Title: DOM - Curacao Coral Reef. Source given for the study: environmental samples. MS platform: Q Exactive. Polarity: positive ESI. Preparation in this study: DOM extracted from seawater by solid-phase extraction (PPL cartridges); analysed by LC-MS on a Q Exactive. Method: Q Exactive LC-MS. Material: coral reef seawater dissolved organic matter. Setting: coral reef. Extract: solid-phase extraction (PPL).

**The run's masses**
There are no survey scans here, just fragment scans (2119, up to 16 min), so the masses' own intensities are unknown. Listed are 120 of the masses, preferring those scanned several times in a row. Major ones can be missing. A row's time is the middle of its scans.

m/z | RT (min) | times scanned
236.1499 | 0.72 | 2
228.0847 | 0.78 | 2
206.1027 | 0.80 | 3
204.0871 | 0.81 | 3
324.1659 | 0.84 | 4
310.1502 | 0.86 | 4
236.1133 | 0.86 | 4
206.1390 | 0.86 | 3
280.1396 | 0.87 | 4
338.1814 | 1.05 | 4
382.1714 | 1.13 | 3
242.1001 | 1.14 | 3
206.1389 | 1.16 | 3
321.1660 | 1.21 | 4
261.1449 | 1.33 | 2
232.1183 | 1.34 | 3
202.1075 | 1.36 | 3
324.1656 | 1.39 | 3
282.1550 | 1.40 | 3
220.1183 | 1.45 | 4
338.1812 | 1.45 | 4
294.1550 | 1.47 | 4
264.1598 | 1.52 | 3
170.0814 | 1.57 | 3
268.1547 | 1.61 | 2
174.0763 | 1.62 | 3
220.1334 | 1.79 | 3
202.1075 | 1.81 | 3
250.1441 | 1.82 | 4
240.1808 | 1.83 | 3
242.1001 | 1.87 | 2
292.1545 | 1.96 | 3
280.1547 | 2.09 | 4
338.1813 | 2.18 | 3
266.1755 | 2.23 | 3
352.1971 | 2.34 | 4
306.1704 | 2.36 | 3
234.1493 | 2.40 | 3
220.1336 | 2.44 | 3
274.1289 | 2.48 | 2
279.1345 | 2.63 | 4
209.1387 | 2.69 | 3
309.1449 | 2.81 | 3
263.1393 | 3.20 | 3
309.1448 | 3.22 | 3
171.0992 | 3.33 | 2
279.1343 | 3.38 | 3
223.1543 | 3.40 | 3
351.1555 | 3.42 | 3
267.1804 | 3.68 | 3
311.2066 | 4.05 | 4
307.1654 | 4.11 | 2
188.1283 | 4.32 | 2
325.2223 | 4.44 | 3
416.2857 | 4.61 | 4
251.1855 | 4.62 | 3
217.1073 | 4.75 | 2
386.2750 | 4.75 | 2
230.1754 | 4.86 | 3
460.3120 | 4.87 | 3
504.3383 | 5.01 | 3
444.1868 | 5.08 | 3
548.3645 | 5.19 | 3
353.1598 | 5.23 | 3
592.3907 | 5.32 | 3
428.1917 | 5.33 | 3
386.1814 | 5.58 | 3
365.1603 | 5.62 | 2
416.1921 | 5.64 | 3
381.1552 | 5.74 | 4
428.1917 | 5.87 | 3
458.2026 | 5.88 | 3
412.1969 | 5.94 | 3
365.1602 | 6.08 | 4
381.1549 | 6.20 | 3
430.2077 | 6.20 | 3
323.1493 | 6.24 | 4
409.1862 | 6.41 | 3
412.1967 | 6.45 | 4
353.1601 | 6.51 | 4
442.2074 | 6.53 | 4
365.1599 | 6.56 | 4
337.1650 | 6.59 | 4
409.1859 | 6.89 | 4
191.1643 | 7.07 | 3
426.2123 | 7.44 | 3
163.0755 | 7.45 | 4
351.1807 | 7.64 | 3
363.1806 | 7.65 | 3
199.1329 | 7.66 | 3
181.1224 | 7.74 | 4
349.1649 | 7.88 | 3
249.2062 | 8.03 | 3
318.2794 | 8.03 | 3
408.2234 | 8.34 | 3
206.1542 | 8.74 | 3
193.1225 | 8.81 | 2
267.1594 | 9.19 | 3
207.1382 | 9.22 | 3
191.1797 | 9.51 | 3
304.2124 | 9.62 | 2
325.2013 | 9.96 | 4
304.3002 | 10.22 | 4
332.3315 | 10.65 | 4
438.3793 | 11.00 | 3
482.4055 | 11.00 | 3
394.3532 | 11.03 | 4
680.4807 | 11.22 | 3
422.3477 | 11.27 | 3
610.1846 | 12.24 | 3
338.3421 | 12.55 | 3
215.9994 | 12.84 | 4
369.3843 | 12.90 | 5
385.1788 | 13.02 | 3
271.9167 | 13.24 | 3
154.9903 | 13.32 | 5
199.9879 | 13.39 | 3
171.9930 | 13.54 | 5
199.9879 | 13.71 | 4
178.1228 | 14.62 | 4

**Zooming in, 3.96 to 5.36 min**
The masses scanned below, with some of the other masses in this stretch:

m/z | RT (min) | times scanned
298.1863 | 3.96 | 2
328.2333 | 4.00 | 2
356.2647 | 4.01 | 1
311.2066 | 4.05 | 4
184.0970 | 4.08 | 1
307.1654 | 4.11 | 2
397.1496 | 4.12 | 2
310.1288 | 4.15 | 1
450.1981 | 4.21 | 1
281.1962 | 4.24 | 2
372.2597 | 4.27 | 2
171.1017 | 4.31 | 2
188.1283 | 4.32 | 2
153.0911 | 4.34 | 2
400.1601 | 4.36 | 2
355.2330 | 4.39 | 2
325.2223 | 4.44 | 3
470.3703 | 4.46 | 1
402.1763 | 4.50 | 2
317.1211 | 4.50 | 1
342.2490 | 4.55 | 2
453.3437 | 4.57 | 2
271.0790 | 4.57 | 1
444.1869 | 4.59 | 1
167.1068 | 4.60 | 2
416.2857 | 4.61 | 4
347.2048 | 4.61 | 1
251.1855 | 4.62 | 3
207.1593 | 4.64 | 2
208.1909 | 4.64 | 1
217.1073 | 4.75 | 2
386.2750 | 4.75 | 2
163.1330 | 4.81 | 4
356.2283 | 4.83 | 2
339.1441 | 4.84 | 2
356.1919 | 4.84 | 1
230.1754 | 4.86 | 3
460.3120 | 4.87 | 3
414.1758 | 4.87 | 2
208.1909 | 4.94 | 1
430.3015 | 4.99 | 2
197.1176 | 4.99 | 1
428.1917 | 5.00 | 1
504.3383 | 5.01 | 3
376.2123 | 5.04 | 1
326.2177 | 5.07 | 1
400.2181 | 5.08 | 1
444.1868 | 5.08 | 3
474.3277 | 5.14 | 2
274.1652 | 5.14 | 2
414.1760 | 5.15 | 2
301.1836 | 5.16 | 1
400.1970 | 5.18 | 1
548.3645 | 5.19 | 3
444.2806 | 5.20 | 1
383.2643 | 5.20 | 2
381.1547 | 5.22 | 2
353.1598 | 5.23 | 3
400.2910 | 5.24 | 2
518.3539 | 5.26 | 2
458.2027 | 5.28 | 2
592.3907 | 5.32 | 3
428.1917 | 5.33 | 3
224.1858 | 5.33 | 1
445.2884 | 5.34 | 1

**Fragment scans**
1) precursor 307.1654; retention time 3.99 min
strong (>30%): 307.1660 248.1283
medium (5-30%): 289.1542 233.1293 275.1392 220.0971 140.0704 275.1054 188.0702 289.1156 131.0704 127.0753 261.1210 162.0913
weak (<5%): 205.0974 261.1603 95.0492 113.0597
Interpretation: Ion formula C16H23N2O4+; adduct and structure open.
Peak assignments: 307.1660 C16H23N2O4+ precursor | 289.1542 C16H21N2O3+ loss of H2O | 275.1392 C15H19N2O3+ loss of CH4O | 261.1603 C15H21N2O2+ loss of CH2O2 | 248.1283 C14H18NO3+ loss of C2H5NO | 233.1293 C13H17N2O2+ loss of C3H6O2 | 220.0971 C12H14NO3+ loss of C4H9NO | 205.0974 C11H13N2O2+ | 188.0702 C11H10NO2+ | 162.0913 C10H12NO+ | 140.0704 C7H10NO2+ | 131.0704 C6H11O3+ | 127.0753 C7H11O2+ | 113.0597 C6H9O2+ | 95.0492 C6H7O+

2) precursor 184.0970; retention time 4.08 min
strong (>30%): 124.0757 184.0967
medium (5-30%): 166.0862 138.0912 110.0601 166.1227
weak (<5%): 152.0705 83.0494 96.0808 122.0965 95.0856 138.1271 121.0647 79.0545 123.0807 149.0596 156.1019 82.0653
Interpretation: Ion formula C9H14NO3+; adduct and structure open.
Peak assignments: 184.0967 C9H14NO3+ precursor | 166.0862 C9H12NO2+ loss of H2O | 152.0705 C8H10NO2+ loss of CH4O | 138.0912 C8H12NO+ loss of CH2O2 | 124.0757 C7H10NO+ loss of C2H4O2 | 110.0601 C6H8NO+ loss of C3H6O2

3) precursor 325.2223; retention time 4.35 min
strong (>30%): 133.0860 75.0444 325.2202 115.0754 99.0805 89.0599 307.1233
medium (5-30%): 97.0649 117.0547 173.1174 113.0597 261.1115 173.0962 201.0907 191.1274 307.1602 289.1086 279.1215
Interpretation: By mass alone: 133.0860 C6H13O3+, 117.0547 C5H9O3+, 115.0754 C6H11O2+, 113.0597 C6H9O2+, 99.0805 C6H11O+, 97.0649 C6H9O+, 89.0599 C4H9O2+, 75.0444 C3H7O2+. Often a marker: 133.0860 (polyethylene glycol unit), 89.0599 (polyethylene glycol unit); isomers are possible. Candidate ion formulas, none certain: C15H33O7+ 0.30.

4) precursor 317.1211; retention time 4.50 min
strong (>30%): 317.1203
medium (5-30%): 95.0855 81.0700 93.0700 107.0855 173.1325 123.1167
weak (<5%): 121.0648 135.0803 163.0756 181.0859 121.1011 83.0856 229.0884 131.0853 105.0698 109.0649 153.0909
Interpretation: Ion C12H22NaO8+, likely [M+Na]+ of C12H22O8; structure open. Another ion of the same compound would help confirm this.
Peak assignments: 317.1203 C12H22NaO8+ precursor | 181.0859 C10H13O3+ | 163.0756 C10H11O2+ | 153.0909 C9H13O2+ | 135.0803 C9H11O+ | 131.0853 C10H11+ | 123.1167 C9H15+ | 121.1011 C9H13+ | 121.0648 C8H9O+ | 109.0649 C7H9O+ | 107.0855 C8H11+ | 105.0698 C8H9+ | 95.0855 C7H11+ | 93.0700 C7H9+ | 83.0856 C6H11+ | 81.0700 C6H9+

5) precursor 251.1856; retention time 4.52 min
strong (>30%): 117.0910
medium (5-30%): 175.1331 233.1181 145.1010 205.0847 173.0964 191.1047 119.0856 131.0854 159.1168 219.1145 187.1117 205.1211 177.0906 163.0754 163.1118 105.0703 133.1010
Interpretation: By mass alone: 117.0910 C6H13O2+. Candidate ion formulas, none certain: C12H27O5+ 0.22.

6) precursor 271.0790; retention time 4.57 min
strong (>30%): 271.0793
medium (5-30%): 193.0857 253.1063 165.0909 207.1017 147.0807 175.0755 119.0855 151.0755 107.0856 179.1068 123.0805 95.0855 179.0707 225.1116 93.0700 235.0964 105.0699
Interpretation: Ion C10H16NaO7+, likely [M+Na]+ of C10H16O7; structure open. Likely class: Carboxylic acids and derivatives. Another ion of the same compound would help confirm this.
Peak assignments: 271.0793 C10H16NaO7+ precursor | 179.0707 C10H11O3+ | 151.0755 C9H11O2+ | 123.0805 C8H11O+ | 119.0855 C9H11+ | 107.0856 C8H11+ | 105.0699 C8H9+ | 95.0855 C7H11+ | 93.0700 C7H9+

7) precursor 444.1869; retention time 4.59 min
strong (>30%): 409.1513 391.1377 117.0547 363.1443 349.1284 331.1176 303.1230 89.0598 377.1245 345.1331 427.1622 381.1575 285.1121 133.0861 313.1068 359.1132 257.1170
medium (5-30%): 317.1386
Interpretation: Ion C20H30NO10+, likely [M+NH4]+ of C20H26O10; structure open.
Peak assignments: 391.1377 C20H23O8+ loss of 2 H2O + NH3 | 377.1245 C19H21O8+ | 363.1443 C19H23O7+ | 359.1132 C19H19O7+ | 349.1284 C18H21O7+ | 345.1331 C19H21O6+ | 331.1176 C18H19O6+ | 317.1386 C18H21O5+ | 313.1068 C18H17O5+ | 303.1230 C17H19O5+ | 285.1121 C17H17O4+ | 133.0861 C6H13O3+ | 117.0547 C5H9O3+ | 89.0598 C4H9O2+

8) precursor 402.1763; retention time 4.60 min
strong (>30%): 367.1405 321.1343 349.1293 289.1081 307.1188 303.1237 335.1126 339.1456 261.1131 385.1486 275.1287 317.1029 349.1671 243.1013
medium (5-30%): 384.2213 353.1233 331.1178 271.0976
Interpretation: Ion C18H28NO9+, likely [M+NH4]+ of C18H24O9; structure open.
Peak assignments: 385.1486 C18H25O9+ loss of NH3 | 353.1233 C17H21O8+ | 349.1293 C18H21O7+ loss of 2 H2O + NH3 | 335.1126 C17H19O7+ | 331.1178 C18H19O6+ | 321.1343 C17H21O6+ | 317.1029 C17H17O6+ | 307.1188 C16H19O6+ | 303.1237 C17H19O5+ | 289.1081 C16H17O5+ | 275.1287 C16H19O4+ | 271.0976 C16H15O4+ | 261.1131 C15H17O4+ | 243.1013 C15H15O3+

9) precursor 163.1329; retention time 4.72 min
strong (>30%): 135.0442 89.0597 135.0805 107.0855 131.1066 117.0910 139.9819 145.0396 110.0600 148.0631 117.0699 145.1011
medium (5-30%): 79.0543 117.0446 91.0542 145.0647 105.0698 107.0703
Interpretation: Ion C8H19O3+, likely [M+H]+ of C8H18O3; structure open.

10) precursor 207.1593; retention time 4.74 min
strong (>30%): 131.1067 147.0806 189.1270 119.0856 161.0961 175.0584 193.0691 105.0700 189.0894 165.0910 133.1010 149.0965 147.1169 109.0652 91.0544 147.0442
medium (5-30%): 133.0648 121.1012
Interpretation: Ion C10H23O4+, likely [M+H]+ of C10H22O4; structure open.

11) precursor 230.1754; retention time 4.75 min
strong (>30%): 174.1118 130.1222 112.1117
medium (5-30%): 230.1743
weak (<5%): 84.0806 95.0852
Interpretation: [M+H]+ of C12H23NO3, probably Icaridin, CCC(C)OC(=O)N1CCCCC1CCO.
Peak assignments: 230.1743 C12H24NO3+ precursor | 174.1118 C8H16NO3+ from *OC(=O)N1CCCCC1CCO | 130.1222 C7H16NO+ from *N1CCCCC1CCO | 112.1117 C7H14N+
Chance of each structure for C12H23NO3 [M+H]+: Icaridin, CCC(C)OC(=O)N1CCCCC1CCO (0.81) | something else (0.19)

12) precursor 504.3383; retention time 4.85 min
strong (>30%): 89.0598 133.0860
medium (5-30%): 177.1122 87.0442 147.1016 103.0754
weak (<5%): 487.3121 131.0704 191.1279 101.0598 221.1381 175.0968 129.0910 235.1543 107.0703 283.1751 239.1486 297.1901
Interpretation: Tentatively CCOCCOCCOCCOCCOCCOCCOCCOCCOCCOCCO (C22H46O11, [M+NH4]+). Likely class: Organooxygen compounds.
Peak assignments: 487.3121 C22H47O11+ loss of NH3 | 191.1279 C9H19O4+ | 177.1122 C8H17O4+ | 147.1016 C7H15O3+ | 133.0860 C6H13O3+ | 131.0704 C6H11O3+ | 103.0754 C5H11O2+ | 89.0598 C4H9O2+ | 87.0442 C4H7O2+
Chance of each structure for C22H46O11 [M+NH4]+: CCOCCOCCOCCOCCOCCOCCOCCOCCOCCOCCO (0.62) | OCCOCCOCCOCCOCCCCOCCOCCOCCOCCOCCO (0.03) | something else (0.35)

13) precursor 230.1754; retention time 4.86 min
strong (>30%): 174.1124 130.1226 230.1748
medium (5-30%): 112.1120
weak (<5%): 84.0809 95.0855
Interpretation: [M+H]+ of C12H23NO3, probably Icaridin, CCC(C)OC(=O)N1CCCCC1CCO.
Peak assignments: 230.1748 C12H24NO3+ precursor | 174.1124 C8H16NO3+ from *OC(=O)N1CCCCC1CCO | 130.1226 C7H16NO+ from *N1CCCCC1CCO | 112.1120 C7H14N+
Chance of each structure for C12H23NO3 [M+H]+: Icaridin, CCC(C)OC(=O)N1CCCCC1CCO (0.81) | something else (0.19)

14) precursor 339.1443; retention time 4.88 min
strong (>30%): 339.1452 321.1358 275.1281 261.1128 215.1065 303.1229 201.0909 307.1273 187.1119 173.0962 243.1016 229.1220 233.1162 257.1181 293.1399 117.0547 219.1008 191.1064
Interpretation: Ion C17H23O7+, likely [M+H]+ of C17H22O7; structure open.
Peak assignments: 339.1452 C17H23O7+ precursor | 303.1229 C17H19O5+ loss of 2 H2O | 275.1281 C16H19O4+ loss of CH2O2 + H2O | 261.1128 C15H17O4+ loss of C2H6O3 | 257.1181 C16H17O3+ | 243.1016 C15H15O3+ | 229.1220 C15H17O2+ | 219.1008 C13H15O3+ | 215.1065 C14H15O2+ | 201.0909 C13H13O2+ | 191.1064 C12H15O2+ | 187.1119 C13H15O+ | 173.0962 C12H13O+ | 117.0547 C5H9O3+

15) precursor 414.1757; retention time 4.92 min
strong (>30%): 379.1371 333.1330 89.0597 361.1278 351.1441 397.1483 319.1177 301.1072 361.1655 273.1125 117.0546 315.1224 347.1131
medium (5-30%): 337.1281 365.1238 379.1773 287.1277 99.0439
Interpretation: Ion C19H28NO9+, likely [M+NH4]+ of C19H24O9; structure open.
Peak assignments: 397.1483 C19H25O9+ loss of NH3 | 365.1238 C18H21O8+ | 361.1278 C19H21O7+ loss of 2 H2O + NH3 | 351.1441 C18H23O7+ loss of CH5NO2 | 347.1131 C18H19O7+ | 337.1281 C17H21O7+ loss of C2H7NO2 | 333.1330 C18H21O6+ | 319.1177 C17H19O6+ | 315.1224 C18H19O5+ | 301.1072 C17H17O5+ | 287.1277 C17H19O4+ | 273.1125 C16H17O4+ | 117.0546 C5H9O3+ | 99.0439 C5H7O2+ | 89.0597 C4H9O2+

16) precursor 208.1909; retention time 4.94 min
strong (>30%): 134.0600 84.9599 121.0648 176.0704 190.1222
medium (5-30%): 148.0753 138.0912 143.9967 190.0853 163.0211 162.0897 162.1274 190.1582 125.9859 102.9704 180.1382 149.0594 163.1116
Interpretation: Ion formula probably C10H26NO3+. The call may need more than this one scan.

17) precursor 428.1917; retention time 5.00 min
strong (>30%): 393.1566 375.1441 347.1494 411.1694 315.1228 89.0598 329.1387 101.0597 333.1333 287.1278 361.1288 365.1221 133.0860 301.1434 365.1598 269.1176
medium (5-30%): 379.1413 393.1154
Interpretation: Ion C20H30NO9+, likely [M+NH4]+ of C20H26O9; structure open.
Peak assignments: 375.1441 C20H23O7+ loss of 2 H2O + NH3 | 365.1598 C19H25O7+ loss of CH5NO2 | 365.1221 C18H21O8+ | 361.1288 C19H21O7+ | 347.1494 C19H23O6+ | 333.1333 C18H21O6+ | 329.1387 C19H21O5+ | 315.1228 C18H19O5+ | 301.1434 C18H21O4+ | 287.1278 C17H19O4+ | 269.1176 C17H17O3+ | 133.0860 C6H13O3+ | 101.0597 C5H9O2+ | 89.0598 C4H9O2+

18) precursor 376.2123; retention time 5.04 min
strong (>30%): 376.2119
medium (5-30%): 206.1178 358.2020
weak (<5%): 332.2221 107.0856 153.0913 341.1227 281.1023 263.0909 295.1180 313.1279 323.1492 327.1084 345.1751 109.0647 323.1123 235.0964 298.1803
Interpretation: Ion C21H30NO5+, likely [M+H]+ of C21H29NO5; structure open.
Peak assignments: 376.2119 C21H30NO5+ precursor | 358.2020 C21H28NO4+ loss of H2O | 332.2221 C20H30NO3+ loss of CO2 | 298.1803 C19H24NO2+ loss of C2H6O3 | 263.0909 C14H15O5+ | 235.0964 C13H15O4+ | 206.1178 C12H16NO2+ | 153.0913 C9H13O2+ | 109.0647 C7H9O+ | 107.0856 C8H11+

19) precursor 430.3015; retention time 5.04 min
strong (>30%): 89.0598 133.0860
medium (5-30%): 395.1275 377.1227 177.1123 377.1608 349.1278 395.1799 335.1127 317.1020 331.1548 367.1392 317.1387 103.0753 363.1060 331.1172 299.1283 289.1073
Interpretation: Ion C19H44NO9+, likely [M+NH4]+ of C19H40O9; structure open. Likely class: Organooxygen compounds. This scan alone may not settle the call.
Peak assignments: 177.1123 C8H17O4+ | 133.0860 C6H13O3+ | 103.0753 C5H11O2+ | 89.0598 C4H9O2+

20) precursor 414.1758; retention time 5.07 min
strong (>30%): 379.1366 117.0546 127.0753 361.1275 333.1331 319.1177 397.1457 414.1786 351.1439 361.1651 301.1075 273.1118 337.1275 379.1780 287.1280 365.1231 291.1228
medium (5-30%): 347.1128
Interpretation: Ion C19H28NO9+, likely [M+NH4]+ of C19H24O9; structure open.
Peak assignments: 414.1786 C19H28NO9+ precursor | 365.1231 C18H21O8+ | 361.1275 C19H21O7+ loss of 2 H2O + NH3 | 351.1439 C18H23O7+ loss of CH5NO2 | 347.1128 C18H19O7+ | 337.1275 C17H21O7+ loss of C2H7NO2 | 333.1331 C18H21O6+ | 319.1177 C17H19O6+ | 301.1075 C17H17O5+ | 291.1228 C16H19O5+ | 287.1280 C17H19O4+ | 273.1118 C16H17O4+ | 127.0753 C7H11O2+ | 117.0546 C5H9O3+

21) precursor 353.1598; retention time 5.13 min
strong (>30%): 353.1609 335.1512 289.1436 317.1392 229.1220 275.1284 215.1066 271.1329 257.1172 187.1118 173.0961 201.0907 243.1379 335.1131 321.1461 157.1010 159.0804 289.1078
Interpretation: Ion C18H25O7+, likely [M+H]+ of C18H24O7; structure open.
Peak assignments: 353.1609 C18H25O7+ precursor | 317.1392 C18H21O5+ loss of 2 H2O | 289.1436 C17H21O4+ loss of CH2O2 + H2O | 289.1078 C16H17O5+ | 275.1284 C16H19O4+ loss of C2H6O3 | 271.1329 C17H19O3+ | 257.1172 C16H17O3+ | 243.1379 C16H19O2+ | 229.1220 C15H17O2+ | 215.1066 C14H15O2+ | 201.0907 C13H13O2+ | 187.1118 C13H15O+ | 173.0961 C12H13O+ | 159.0804 C11H11O+ | 157.1010 C12H13+
Chance of each structure for C18H24O7 [M+H]+: CC(O)C1OC(=O)CC2C1CC1OC(=O)C3(C)C(O)C4OC4C2(C)C13 (in silico) (0.12) | C=C(C)C1C2OC(=O)C1C1(O)C3OC3C3(CCC(C)(O)O3)C1(C)C2O (0.06) | something else (0.82)

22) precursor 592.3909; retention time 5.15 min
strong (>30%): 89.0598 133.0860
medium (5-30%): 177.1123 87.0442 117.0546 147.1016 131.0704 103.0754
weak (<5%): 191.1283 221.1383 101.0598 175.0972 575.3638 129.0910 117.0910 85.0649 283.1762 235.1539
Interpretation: Ion C26H58NO13+, likely [M+NH4]+ of C26H54O13; structure open.
Peak assignments: 177.1123 C8H17O4+ | 147.1016 C7H15O3+ | 133.0860 C6H13O3+ | 131.0704 C6H11O3+ | 117.0546 C5H9O3+ | 103.0754 C5H11O2+ | 89.0598 C4H9O2+ | 87.0442 C4H7O2+
Chance of each structure for C26H54O13 [M+NH4]+: CCOCCOCCOCCOCCOCCOCCOCCOCCOCCOCCOCCOCCO (0.43) | OCCOCCOCCOCCOCCOCCCCOCCOCCOCCOCCOCCOCCO (0.05) | something else (0.52)

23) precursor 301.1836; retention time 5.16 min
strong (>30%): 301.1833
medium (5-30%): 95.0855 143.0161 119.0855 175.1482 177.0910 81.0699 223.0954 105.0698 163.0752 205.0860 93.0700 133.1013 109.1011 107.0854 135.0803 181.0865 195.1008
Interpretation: Candidate ion formulas, none certain: C16H29O3S+ 0.62. Under C16H29O3S+: assigned ions: 195.1008 C11H15O3+, 181.0865 C10H13O3+, 175.1482 C13H19+, 163.0752 C10H11O2+, 143.0161 C6H7O2S+, 135.0803 C9H11O+, 133.1013 C10H13+, 119.0855 C9H11+, 109.1011 C8H13+, 107.0854 C8H11+, 105.0698 C8H9+, 95.0855 C7H11+, 93.0700 C7H9+, 81.0699 C6H9+.

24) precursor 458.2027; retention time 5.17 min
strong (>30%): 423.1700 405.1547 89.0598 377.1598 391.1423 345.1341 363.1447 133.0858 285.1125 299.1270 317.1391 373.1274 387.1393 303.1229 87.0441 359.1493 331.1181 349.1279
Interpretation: Ion C21H32NO10+, likely [M+NH4]+ of C21H28O10; structure open.
Peak assignments: 405.1547 C21H25O8+ loss of 2 H2O + NH3 | 377.1598 C20H25O7+ | 373.1274 C20H21O7+ | 363.1447 C19H23O7+ | 359.1493 C20H23O6+ | 349.1279 C18H21O7+ | 345.1341 C19H21O6+ | 331.1181 C18H19O6+ | 317.1391 C18H21O5+ | 299.1270 C18H19O4+ | 133.0858 C6H13O3+ | 89.0598 C4H9O2+ | 87.0441 C4H7O2+

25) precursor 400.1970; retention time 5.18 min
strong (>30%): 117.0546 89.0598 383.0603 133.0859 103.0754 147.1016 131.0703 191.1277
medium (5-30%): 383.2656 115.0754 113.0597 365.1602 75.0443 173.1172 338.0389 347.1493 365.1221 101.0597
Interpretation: Ion C19H30NO8+, likely [M+NH4]+ of C19H26O8; structure open.
Peak assignments: 365.1602 C19H25O7+ loss of H2O + NH3 | 347.1493 C19H23O6+ loss of 2 H2O + NH3 | 191.1277 C9H19O4+ | 173.1172 C9H17O3+ | 147.1016 C7H15O3+ | 133.0859 C6H13O3+ | 131.0703 C6H11O3+ | 117.0546 C5H9O3+ | 115.0754 C6H11O2+ | 113.0597 C6H9O2+ | 103.0754 C5H11O2+ | 101.0597 C5H9O2+ | 89.0598 C4H9O2+ | 75.0443 C3H7O2+

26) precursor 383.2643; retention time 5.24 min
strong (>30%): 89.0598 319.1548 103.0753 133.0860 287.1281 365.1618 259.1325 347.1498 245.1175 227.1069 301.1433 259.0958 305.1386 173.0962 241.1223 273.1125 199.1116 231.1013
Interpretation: Ion formula probably C18H39O8+. This scan alone may not settle the call. Some main peaks are unassigned, so the spectrum may be mixed.

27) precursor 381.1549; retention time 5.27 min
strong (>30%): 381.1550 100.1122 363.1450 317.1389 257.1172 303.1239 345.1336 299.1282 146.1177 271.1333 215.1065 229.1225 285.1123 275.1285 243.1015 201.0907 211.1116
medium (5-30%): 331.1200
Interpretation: Ion C19H25O8+, likely [M+H]+ of C19H24O8; structure open.
Peak assignments: 381.1550 C19H25O8+ precursor | 363.1450 C19H23O7+ loss of H2O | 345.1336 C19H21O6+ loss of 2 H2O | 317.1389 C18H21O5+ loss of CH2O2 + H2O | 303.1239 C17H19O5+ loss of C2H6O3 | 299.1282 C18H19O4+ | 285.1123 C17H17O4+ | 275.1285 C16H19O4+ | 271.1333 C17H19O3+ | 257.1172 C16H17O3+ | 243.1015 C15H15O3+ | 229.1225 C15H17O2+ | 215.1065 C14H15O2+ | 211.1116 C15H15O+ | 201.0907 C13H13O2+

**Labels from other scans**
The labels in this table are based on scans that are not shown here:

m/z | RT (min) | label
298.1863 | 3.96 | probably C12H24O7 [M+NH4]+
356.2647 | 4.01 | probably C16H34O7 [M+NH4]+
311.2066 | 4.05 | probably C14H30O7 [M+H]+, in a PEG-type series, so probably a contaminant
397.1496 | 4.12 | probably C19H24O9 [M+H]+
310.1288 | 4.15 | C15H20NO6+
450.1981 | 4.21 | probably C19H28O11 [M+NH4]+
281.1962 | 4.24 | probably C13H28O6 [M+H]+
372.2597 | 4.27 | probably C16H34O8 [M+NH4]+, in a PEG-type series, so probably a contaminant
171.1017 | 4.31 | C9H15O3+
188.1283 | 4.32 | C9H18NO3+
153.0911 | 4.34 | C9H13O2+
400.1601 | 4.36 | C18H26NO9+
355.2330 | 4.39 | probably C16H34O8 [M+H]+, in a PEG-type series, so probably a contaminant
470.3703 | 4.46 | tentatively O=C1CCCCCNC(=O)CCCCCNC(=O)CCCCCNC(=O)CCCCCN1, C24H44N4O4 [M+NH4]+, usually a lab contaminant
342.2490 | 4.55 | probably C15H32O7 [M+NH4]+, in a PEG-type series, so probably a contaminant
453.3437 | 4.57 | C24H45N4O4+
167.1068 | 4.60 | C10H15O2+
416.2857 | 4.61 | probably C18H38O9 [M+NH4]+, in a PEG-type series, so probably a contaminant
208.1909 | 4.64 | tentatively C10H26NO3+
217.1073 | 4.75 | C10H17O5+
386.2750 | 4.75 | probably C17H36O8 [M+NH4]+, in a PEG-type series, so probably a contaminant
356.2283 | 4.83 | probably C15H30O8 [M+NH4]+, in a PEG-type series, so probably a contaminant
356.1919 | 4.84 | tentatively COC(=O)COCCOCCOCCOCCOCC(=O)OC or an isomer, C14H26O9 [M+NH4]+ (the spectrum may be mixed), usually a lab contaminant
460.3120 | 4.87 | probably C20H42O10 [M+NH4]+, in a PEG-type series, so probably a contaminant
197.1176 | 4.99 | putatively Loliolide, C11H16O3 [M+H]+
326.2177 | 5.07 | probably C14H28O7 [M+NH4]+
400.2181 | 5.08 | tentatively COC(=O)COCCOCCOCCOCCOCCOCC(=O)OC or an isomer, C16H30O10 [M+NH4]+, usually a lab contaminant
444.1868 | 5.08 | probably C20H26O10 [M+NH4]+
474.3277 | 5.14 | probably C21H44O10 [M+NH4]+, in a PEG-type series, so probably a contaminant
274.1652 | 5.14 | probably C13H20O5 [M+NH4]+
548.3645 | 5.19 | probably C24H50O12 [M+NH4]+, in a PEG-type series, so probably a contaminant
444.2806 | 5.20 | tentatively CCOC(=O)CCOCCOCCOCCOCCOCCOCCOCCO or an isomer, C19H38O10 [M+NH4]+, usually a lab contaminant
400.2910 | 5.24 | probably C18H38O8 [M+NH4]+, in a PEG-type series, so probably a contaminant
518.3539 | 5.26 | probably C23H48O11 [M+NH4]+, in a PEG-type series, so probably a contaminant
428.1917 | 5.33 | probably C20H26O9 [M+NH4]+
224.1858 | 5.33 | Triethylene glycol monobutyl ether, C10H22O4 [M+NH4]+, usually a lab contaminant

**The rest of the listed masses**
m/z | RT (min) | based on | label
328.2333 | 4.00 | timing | probably [M+NH4]+ of the molecule that gives 311.2066 (C14H30O7), in a PEG-type series, so probably a contaminant
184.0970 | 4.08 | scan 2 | C9H14NO3+
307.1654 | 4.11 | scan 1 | C16H23N2O4+
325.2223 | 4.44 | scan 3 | no label
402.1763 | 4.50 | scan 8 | probably C18H24O9 [M+NH4]+
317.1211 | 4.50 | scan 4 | probably C12H22O8 [M+Na]+
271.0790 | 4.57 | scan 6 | probably C10H16O7 [M+Na]+
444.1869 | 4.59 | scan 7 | probably C20H26O10 [M+NH4]+
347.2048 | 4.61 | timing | probably [M+Na]+ of the molecule that gives 342.2490 (C15H32O7), in a PEG-type series, so probably a contaminant
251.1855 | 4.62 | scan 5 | no label
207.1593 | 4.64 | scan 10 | probably C10H22O4 [M+H]+
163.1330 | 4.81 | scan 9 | probably C8H18O3 [M+H]+
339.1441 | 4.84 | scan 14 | probably C17H22O7 [M+H]+
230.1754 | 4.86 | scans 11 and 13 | likely Icaridin, C12H23NO3 [M+H]+
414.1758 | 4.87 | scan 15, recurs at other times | probably C19H24O9 [M+NH4]+ (perhaps background, or a peak's tail)
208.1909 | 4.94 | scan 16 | tentatively C10H26NO3+
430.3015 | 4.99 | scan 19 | probably C19H40O9 [M+NH4]+, in a PEG-type series, so probably a contaminant
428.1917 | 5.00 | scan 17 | probably C20H26O9 [M+NH4]+
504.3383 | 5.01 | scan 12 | tentatively CCOCCOCCOCCOCCOCCOCCOCCOCCOCCOCCO, C22H46O11 [M+NH4]+, usually a lab contaminant
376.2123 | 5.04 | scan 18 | probably C21H29NO5 [M+H]+
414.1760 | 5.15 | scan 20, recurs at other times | probably C19H24O9 [M+NH4]+ (perhaps background, or a peak's tail)
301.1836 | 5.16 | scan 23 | no label
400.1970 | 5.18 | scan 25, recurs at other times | probably C19H26O8 [M+NH4]+ (perhaps background, or a peak's tail)
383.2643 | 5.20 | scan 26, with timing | probably [M+H]+ of the molecule that gives 400.2910 (C18H38O8), in a PEG-type series, so probably a contaminant
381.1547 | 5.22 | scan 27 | probably C19H24O8 [M+H]+
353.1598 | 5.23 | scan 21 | probably C18H24O7 [M+H]+
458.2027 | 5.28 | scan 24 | probably C21H28O10 [M+NH4]+
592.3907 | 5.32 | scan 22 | probably C26H54O13 [M+NH4]+, in a PEG-type series, so probably a contaminant
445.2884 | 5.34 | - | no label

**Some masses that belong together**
- At 4.05 min, 2 masses probably come from one molecule, C14H30O7, in a PEG-type series, so probably a contaminant: 311.2066 [M+H]+ and 328.2333 [M+NH4]+.
- At 4.55 min, 2 masses probably come from one molecule, C15H32O7, in a PEG-type series, so probably a contaminant: 342.2490 [M+NH4]+ and 347.2048 [M+Na]+.
- At 5.24 min, 2 masses probably come from one molecule, C18H38O8, in a PEG-type series, so probably a contaminant: 400.2910 [M+NH4]+ and 383.2643 [M+H]+.